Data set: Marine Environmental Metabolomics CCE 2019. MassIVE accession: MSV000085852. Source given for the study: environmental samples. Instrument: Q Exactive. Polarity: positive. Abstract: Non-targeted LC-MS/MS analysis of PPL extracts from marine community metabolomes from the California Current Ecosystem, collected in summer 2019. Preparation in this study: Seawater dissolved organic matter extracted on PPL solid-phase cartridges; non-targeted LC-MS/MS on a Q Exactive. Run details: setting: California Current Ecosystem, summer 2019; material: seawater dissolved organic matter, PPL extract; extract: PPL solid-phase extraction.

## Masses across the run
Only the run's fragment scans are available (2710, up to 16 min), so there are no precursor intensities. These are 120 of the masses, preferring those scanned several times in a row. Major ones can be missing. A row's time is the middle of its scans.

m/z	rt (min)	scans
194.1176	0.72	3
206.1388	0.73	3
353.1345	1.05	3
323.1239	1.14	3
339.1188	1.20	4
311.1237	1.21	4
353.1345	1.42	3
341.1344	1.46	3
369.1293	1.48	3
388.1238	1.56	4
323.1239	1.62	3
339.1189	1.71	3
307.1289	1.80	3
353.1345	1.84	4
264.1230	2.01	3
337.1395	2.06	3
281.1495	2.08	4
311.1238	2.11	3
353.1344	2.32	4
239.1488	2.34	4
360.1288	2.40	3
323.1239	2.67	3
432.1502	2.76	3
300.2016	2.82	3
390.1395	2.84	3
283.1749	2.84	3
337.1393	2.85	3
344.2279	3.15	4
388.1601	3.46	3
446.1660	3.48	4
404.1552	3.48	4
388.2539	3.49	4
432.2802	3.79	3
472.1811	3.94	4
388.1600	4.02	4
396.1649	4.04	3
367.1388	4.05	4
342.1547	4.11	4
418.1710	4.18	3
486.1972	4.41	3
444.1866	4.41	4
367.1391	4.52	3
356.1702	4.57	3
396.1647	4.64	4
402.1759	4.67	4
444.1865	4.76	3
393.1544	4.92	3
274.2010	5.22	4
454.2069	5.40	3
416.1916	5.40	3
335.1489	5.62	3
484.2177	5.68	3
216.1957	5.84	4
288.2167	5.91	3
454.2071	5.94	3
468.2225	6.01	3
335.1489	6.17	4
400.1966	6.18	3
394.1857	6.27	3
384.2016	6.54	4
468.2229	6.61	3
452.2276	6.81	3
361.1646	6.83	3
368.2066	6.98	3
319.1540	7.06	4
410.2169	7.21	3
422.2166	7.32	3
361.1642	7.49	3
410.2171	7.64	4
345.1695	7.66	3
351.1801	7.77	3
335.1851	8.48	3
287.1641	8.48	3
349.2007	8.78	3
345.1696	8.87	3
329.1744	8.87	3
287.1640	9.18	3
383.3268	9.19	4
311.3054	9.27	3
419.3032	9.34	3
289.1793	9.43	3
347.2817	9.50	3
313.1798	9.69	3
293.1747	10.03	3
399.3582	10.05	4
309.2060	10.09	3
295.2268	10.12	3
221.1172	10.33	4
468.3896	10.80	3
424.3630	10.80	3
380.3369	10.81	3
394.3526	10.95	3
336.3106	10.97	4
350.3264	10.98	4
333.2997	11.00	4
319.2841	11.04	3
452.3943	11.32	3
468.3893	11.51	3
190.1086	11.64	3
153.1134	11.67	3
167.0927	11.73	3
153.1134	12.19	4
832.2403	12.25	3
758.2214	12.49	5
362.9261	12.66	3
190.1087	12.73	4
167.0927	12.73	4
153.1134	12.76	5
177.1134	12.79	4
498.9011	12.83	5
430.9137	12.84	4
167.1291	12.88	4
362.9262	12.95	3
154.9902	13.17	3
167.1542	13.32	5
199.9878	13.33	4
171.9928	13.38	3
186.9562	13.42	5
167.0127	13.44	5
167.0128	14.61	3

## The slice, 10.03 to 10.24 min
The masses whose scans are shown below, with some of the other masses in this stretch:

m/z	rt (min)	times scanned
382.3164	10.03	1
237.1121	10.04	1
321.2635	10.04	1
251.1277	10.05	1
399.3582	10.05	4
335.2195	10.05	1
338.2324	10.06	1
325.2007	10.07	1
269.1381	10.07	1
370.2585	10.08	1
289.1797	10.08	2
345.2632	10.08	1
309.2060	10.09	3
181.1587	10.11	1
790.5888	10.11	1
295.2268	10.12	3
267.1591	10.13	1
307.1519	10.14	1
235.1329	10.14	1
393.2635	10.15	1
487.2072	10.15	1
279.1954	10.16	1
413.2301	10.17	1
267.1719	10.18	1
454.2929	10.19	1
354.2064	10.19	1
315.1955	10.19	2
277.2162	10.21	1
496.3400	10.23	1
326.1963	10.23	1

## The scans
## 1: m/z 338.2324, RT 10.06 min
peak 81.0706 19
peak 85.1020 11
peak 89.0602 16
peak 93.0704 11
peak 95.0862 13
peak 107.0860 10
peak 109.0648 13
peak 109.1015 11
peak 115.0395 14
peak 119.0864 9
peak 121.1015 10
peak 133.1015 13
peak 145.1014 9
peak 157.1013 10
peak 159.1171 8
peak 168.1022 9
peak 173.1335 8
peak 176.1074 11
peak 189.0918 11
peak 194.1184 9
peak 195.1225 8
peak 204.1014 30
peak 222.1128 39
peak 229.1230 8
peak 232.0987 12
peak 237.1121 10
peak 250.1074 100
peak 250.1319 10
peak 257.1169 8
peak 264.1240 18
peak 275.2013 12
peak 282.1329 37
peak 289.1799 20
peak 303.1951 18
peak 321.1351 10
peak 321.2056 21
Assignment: Best ion formula, uncertain: C19H32NO4+.

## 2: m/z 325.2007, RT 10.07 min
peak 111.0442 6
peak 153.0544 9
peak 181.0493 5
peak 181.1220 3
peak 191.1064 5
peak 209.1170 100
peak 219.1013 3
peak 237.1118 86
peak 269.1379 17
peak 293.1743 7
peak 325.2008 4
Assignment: C18H29O5+; most likely C18H28O5 as [M+H]+. No structure assigned.

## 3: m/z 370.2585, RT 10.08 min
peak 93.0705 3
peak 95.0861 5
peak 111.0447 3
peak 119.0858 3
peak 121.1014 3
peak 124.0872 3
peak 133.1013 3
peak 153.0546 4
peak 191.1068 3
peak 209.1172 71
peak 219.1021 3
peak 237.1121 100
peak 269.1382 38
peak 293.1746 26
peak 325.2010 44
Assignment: Best ion formula, uncertain: C20H36NO5+.

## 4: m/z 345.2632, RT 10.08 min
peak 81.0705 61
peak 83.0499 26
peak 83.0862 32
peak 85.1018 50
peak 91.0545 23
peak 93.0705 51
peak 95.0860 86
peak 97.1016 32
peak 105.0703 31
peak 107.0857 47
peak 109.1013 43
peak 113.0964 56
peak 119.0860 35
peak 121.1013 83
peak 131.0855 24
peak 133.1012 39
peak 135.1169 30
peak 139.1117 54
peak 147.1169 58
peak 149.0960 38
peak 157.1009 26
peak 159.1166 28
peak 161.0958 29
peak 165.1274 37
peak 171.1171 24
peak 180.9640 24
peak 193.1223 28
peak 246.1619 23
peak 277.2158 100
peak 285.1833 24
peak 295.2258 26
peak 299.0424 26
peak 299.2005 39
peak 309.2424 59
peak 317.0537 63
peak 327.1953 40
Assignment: The ion is C19H37O5+.
Assigned peaks:
81.0705 C6H9+
83.0499 C5H7O+
83.0862 C6H11+
85.1018 C6H13+
91.0545 C7H7+
93.0705 C7H9+
95.0860 C7H11+
97.1016 C7H13+
105.0703 C8H9+
107.0857 C8H11+
109.1013 C8H13+
113.0964 C7H13O+
119.0860 C9H11+
121.1013 C9H13+
131.0855 C10H11+
133.1012 C10H13+
135.1169 C10H15+
139.1117 C9H15O+
147.1169 C11H15+
149.0960 C10H13O+
157.1009 C12H13+
159.1166 C12H15+
161.0958 C11H13O+
165.1274 C11H17O+
171.1171 C13H15+

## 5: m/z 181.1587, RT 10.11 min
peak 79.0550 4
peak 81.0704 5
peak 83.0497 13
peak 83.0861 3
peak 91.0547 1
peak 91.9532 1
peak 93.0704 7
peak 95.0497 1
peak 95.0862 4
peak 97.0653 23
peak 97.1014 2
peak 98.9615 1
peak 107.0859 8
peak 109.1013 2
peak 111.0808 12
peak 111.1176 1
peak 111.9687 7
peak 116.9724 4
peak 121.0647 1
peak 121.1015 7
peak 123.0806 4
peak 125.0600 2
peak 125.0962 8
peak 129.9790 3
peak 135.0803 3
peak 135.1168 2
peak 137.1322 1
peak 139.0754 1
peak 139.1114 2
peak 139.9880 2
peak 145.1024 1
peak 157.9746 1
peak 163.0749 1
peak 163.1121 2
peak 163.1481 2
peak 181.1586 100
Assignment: The ion is C12H21O+.
Assigned peaks:
79.0550 C6H7+
81.0704 C6H9+
83.0497 C5H7O+
83.0861 C6H11+
91.0547 C7H7+
93.0704 C7H9+
95.0497 C6H7O+
95.0862 C7H11+
97.0653 C6H9O+
97.1014 C7H13+
107.0859 C8H11+
109.1013 C8H13+
111.0808 C7H11O+
121.1015 C9H13+
123.0806 C8H11O+
125.0962 C8H13O+
135.1168 C10H15+
137.1322 C10H17+
139.1114 C9H15O+
163.1481 C12H19+
181.1586 precursor

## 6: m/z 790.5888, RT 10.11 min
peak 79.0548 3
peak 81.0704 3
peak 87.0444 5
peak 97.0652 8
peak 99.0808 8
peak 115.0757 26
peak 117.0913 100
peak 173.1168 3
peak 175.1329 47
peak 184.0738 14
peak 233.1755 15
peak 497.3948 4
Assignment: [M+NH4]+ of C39H80O14, probably CC(O)COC(C)COC(C)COC(C)COC(C)COC(C)COC(C)COC(C)COC(C)COC(C)COC(C)COC(C)COC(C)CO. Likely class: Organooxygen compounds.
Ranked candidates for C39H80O14 [M+NH4]+:
CC(O)COC(C)COC(C)COC(C)COC(C)COC(C)COC(C)COC(C)COC(C)COC(C)COC(C)COC(C)COC(C)CO: 75%
something else: 25%
Assigned peaks:
87.0444 C4H7O2+
97.0652 C6H9O+
99.0808 C6H11O+
115.0757 C6H11O2+
117.0913 C6H13O2+
175.1329 C9H19O3+
233.1755 C12H25O4+

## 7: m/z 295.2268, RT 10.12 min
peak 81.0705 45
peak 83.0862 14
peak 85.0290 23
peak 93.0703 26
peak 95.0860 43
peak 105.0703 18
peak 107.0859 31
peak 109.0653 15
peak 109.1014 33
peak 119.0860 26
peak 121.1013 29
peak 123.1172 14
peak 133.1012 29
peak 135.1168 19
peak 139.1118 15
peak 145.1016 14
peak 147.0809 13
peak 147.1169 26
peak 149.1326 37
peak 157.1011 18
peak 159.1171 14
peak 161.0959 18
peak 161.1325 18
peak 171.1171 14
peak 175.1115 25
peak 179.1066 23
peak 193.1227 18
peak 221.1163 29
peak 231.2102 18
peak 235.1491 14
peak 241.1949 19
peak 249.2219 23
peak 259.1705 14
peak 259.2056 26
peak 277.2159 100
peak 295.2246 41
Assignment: The ion is C18H31O3+.
Assigned peaks:
81.0705 C6H9+
83.0862 C6H11+
85.0290 C4H5O2+
93.0703 C7H9+
95.0860 C7H11+
105.0703 C8H9+
107.0859 C8H11+
109.0653 C7H9O+
109.1014 C8H13+
119.0860 C9H11+
121.1013 C9H13+
123.1172 C9H15+
133.1012 C10H13+
135.1168 C10H15+
139.1118 C9H15O+
145.1016 C11H13+
147.0809 C10H11O+
147.1169 C11H15+
149.1326 C11H17+
157.1011 C12H13+
159.1171 C12H15+
161.0959 C11H13O+
161.1325 C12H17+
179.1066 C11H15O2+
193.1227 C12H17O2+
249.2219 C17H29O+
259.2056 C18H27O+
295.2246 precursor

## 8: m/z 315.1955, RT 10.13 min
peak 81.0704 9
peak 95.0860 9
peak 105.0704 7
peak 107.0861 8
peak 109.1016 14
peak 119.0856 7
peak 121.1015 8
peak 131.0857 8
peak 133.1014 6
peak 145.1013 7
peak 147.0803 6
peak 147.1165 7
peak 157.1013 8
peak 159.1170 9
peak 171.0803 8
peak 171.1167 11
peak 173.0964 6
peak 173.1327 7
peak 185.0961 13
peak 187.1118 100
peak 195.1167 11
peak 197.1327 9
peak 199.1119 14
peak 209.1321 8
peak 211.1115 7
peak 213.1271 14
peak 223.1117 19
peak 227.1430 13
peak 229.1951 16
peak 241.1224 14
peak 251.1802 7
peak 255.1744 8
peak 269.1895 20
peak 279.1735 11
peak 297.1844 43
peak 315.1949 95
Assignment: [M+H]+ of C20H26O3; a weak lead is CC(C)c1ccc2c(c1)C(=O)CC1C(C)(C(=O)O)CCCC21C or something close to it.
Ranked candidates for C20H26O3 [M+H]+:
CC(C)c1ccc2c(c1)C(=O)CC1C(C)(C(=O)O)CCCC21C: 46%
CC(C)c1ccc2c(c1)C(=O)CC1C(C)(OC=O)CCCC21C: 8%
12-Oxograndiflorenic acid, C=C1CC23CCC4C(C)(C(=O)O)CCCC4(C)C2=CC(=O)C1C3: 6%
CC(C)c1ccc2c(c1)CC(=O)C1C(C)(C(=O)O)CCCC21C: 5%
CC(C)c1ccc2c(c1)C(=O)CC1(C)C(C(=O)O)CCCC21C: 4%
something else: 31%
Assigned peaks:
81.0704 C6H9+
95.0860 C7H11+
105.0704 C8H9+
107.0861 C8H11+
109.1016 C8H13+
119.0856 C9H11+
121.1015 C9H13+
131.0857 C10H11+
133.1014 C10H13+
145.1013 C11H13+
147.0803 C10H11O+
147.1165 C11H15+
157.1013 C12H13+
159.1170 C12H15+
171.0803 C12H11O+
171.1167 C13H15+
173.0964 C12H13O+
173.1327 C13H17+
185.0961 C13H13O+
187.1118 C13H15O+
195.1167 C15H15+
197.1327 C15H17+
199.1119 C14H15O+
211.1115 C15H15O+
227.1430 C16H19O+
229.1951 C17H25+
241.1224 C16H17O2+
251.1802 C19H23+
255.1744 C18H23O+
315.1949 precursor

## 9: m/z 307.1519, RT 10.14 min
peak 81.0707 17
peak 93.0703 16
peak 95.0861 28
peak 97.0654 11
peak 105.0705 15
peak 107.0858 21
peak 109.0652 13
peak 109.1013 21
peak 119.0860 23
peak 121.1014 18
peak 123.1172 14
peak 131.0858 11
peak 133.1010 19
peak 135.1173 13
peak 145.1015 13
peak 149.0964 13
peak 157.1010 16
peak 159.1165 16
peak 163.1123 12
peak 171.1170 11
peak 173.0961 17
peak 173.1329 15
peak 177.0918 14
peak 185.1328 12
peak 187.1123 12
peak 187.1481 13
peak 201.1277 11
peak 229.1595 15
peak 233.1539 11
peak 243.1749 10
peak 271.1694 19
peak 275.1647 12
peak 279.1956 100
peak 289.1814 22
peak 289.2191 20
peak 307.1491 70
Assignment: Low-mass fragments fit 171.1170 C13H15+, 163.1123 C11H15O+, 149.0964 C10H13O+, 145.1015 C11H13+, 135.1173 C10H15+, 131.0858 C10H11+, 123.1172 C9H15+, 121.1014 C9H13+, 119.0860 C9H11+, 109.1013 C8H13+, 109.0652 C7H9O+, 107.0858 C8H11+, 105.0705 C8H9+, 97.0654 C6H9O+, 95.0861 C7H11+, 93.0703 C7H9+. No formula scored well. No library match.

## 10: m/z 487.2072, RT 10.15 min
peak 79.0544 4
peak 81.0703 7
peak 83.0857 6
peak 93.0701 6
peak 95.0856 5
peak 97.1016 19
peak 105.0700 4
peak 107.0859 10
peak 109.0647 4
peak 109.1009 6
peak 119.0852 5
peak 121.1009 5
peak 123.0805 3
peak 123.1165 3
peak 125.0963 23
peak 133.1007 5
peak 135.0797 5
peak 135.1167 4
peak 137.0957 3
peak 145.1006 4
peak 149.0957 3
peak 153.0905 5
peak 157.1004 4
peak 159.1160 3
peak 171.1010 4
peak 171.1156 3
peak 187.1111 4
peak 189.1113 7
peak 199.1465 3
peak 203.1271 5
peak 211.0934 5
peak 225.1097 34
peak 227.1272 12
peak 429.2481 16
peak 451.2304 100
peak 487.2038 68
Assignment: Low-mass fragments fit 125.0963 C8H13O+, 107.0859 C8H11+, 97.1016 C7H13+, 95.0856 C7H11+, 93.0701 C7H9+, 83.0857 C6H11+, 81.0703 C6H9+. No formula scored well. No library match.

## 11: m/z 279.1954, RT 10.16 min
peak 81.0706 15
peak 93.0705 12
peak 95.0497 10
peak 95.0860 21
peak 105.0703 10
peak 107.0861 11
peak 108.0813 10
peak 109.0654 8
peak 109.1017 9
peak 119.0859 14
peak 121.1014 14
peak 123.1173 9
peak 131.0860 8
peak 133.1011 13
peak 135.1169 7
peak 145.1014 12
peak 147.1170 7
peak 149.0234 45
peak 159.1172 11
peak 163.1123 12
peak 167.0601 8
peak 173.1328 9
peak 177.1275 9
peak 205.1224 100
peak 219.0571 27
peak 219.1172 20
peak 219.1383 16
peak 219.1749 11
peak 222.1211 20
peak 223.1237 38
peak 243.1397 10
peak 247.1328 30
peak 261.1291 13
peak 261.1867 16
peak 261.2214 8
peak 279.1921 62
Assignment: Losses from the precursor: H2O to 261.1867, C2H4O2 to 219.1749. Low-mass fragments fit 173.1328 C13H17+, 163.1123 C11H15O+, 159.1172 C12H15+, 147.1170 C11H15+, 145.1014 C11H13+, 135.1169 C10H15+, 131.0860 C10H11+, 123.1173 C9H15+, 121.1014 C9H13+, 119.0859 C9H11+, 109.1017 C8H13+, 109.0654 C7H9O+, 107.0861 C8H11+, 105.0703 C8H9+, 95.0860 C7H11+, 95.0497 C6H7O+, 93.0705 C7H9+, 81.0706 C6H9+. No formula scored well. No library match.

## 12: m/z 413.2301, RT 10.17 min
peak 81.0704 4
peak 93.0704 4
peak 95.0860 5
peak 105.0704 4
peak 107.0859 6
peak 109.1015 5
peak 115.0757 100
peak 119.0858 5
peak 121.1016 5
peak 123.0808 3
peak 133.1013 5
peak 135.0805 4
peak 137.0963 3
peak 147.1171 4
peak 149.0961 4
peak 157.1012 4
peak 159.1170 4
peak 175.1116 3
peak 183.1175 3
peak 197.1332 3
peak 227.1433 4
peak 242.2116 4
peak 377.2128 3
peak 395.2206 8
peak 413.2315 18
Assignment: Tentative formulas, best first: C18H38O8P+, score 0.70; C23H34NaO5+, score 0.19. The first would be C18H37O8P as [M+H]+. If C18H38O8P+: assigned ions: 395.2206 C18H36O7P+, 227.1433 C16H19O+, 133.1013 C10H13+, 121.1016 C9H13+, 119.0858 C9H11+, 115.0757 C6H11O2+, 109.1015 C8H13+, 107.0859 C8H11+, 95.0860 C7H11+, 81.0704 C6H9+. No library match.

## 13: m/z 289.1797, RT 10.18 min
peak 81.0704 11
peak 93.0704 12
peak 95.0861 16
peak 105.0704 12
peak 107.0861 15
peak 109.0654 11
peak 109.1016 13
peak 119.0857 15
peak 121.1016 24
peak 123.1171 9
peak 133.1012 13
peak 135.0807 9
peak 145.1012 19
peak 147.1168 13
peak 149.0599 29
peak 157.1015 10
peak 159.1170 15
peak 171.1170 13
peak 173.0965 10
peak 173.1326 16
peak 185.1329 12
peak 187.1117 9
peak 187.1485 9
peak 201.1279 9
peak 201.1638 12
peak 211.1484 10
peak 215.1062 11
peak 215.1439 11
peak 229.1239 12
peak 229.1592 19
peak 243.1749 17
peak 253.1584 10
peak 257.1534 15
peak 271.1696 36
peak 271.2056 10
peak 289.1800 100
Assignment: The ion is C18H25O3+.
Assigned peaks:
81.0704 C6H9+
93.0704 C7H9+
95.0861 C7H11+
105.0704 C8H9+
107.0861 C8H11+
109.0654 C7H9O+
109.1016 C8H13+
119.0857 C9H11+
121.1016 C9H13+
123.1171 C9H15+
133.1012 C10H13+
135.0807 C9H11O+
145.1012 C11H13+
147.1168 C11H15+
149.0599 C9H9O2+
157.1015 C12H13+
159.1170 C12H15+
171.1170 C13H15+
173.0965 C12H13O+
173.1326 C13H17+
185.1329 C14H17+
187.1117 C13H15O+
187.1485 C14H19+
201.1279 C14H17O+
201.1638 C15H21+
211.1484 C16H19+
215.1439 C15H19O+
229.1239 C15H17O2+
229.1592 C16H21O+
243.1749 C17H23O+
271.1696 C18H23O2+
289.1800 precursor

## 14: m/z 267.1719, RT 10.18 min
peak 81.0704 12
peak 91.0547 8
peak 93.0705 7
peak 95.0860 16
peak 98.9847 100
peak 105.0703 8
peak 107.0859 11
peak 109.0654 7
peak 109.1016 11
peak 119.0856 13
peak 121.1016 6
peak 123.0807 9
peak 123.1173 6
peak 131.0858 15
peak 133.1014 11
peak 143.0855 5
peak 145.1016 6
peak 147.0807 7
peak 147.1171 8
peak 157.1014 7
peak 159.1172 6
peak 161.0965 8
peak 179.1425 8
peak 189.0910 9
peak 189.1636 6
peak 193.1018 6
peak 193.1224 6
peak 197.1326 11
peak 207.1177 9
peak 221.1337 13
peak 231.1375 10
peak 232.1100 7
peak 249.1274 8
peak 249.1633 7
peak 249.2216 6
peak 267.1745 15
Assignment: [M+H]+ of C12H27O4P; best candidate, uncertain: Tributyl phosphate, CCCCOP(=O)(OCCCC)OCCCC. A better scan would help confirm this.
Ranked candidates for C12H27O4P [M+H]+:
Tributyl phosphate, CCCCOP(=O)(OCCCC)OCCCC: 61%
Triisobutyl phosphate, CC(C)COP(=O)(OCC(C)C)OCC(C)C: 3%
something else: 36%
Assigned peaks:
81.0704 C6H9+
91.0547 C7H7+
93.0705 C7H9+
95.0860 C7H11+
98.9847 H4O4P+
105.0703 C8H9+
107.0859 C8H11+
109.0654 C7H9O+
109.1016 C8H13+
119.0856 C9H11+
121.1016 C9H13+
123.0807 C8H11O+
123.1173 C9H15+
131.0858 C10H11+
133.1014 C10H13+
145.1016 C11H13+
147.1171 C11H15+
159.1172 C12H15+
267.1745 precursor

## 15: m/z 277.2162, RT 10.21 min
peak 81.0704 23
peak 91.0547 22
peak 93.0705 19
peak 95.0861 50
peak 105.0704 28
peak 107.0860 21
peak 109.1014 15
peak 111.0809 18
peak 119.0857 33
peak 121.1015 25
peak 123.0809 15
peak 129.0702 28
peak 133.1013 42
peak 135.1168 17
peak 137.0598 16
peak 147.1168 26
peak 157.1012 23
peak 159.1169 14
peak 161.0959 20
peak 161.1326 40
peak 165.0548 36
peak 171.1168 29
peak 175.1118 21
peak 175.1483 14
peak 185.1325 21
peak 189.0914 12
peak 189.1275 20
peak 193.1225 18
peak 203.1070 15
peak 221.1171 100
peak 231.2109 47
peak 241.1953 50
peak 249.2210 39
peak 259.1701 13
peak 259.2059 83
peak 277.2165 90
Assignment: The ion is C18H29O2+.
Assigned peaks:
81.0704 C6H9+
91.0547 C7H7+
93.0705 C7H9+
95.0861 C7H11+
105.0704 C8H9+
107.0860 C8H11+
109.1014 C8H13+
111.0809 C7H11O+
119.0857 C9H11+
121.1015 C9H13+
123.0809 C8H11O+
129.0702 C10H9+
133.1013 C10H13+
135.1168 C10H15+
137.0598 C8H9O2+
147.1168 C11H15+
159.1169 C12H15+
161.0959 C11H13O+
161.1326 C12H17+
175.1118 C12H15O+
175.1483 C13H19+
189.1275 C13H17O+
193.1225 C12H17O2+
231.2109 C17H27+
241.1953 C18H25+
259.2059 C18H27O+
277.2165 precursor

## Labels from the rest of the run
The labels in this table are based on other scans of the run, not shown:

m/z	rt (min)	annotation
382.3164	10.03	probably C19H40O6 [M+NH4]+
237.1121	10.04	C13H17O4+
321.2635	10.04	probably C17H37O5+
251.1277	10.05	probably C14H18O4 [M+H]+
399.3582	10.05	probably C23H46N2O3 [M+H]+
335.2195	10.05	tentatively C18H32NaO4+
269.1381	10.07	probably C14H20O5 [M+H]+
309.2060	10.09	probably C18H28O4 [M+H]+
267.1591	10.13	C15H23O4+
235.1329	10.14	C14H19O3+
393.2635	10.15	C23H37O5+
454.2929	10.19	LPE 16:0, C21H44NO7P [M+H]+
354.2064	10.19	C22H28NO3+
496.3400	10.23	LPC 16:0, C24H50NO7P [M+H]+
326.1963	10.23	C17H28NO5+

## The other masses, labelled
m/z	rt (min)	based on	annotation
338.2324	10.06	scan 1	tentatively C19H32NO4+
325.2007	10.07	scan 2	probably C18H28O5 [M+H]+
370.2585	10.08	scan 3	tentatively C20H36NO5+
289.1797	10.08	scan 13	C18H25O3+
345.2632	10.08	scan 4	C19H37O5+
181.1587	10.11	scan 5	C12H21O+
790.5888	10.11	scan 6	likely CC(O)COC(C)COC(C)COC(C)COC(C)COC(C)COC(C)COC(C)COC(C)COC(C)COC(C)COC(C)COC(C)CO, C39H80O14 [M+NH4]+, usually a lab contaminant
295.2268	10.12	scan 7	C18H31O3+
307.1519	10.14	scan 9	not assigned
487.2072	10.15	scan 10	not assigned
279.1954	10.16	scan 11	not assigned
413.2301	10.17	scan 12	not assigned
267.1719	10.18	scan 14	tentatively Tributyl phosphate, C12H27O4P [M+H]+, usually a lab contaminant
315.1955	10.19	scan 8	tentatively CC(C)c1ccc2c(c1)C(=O)CC1C(C)(C(=O)O)CCCC21C or an isomer, C20H26O3 [M+H]+
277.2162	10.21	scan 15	C18H29O2+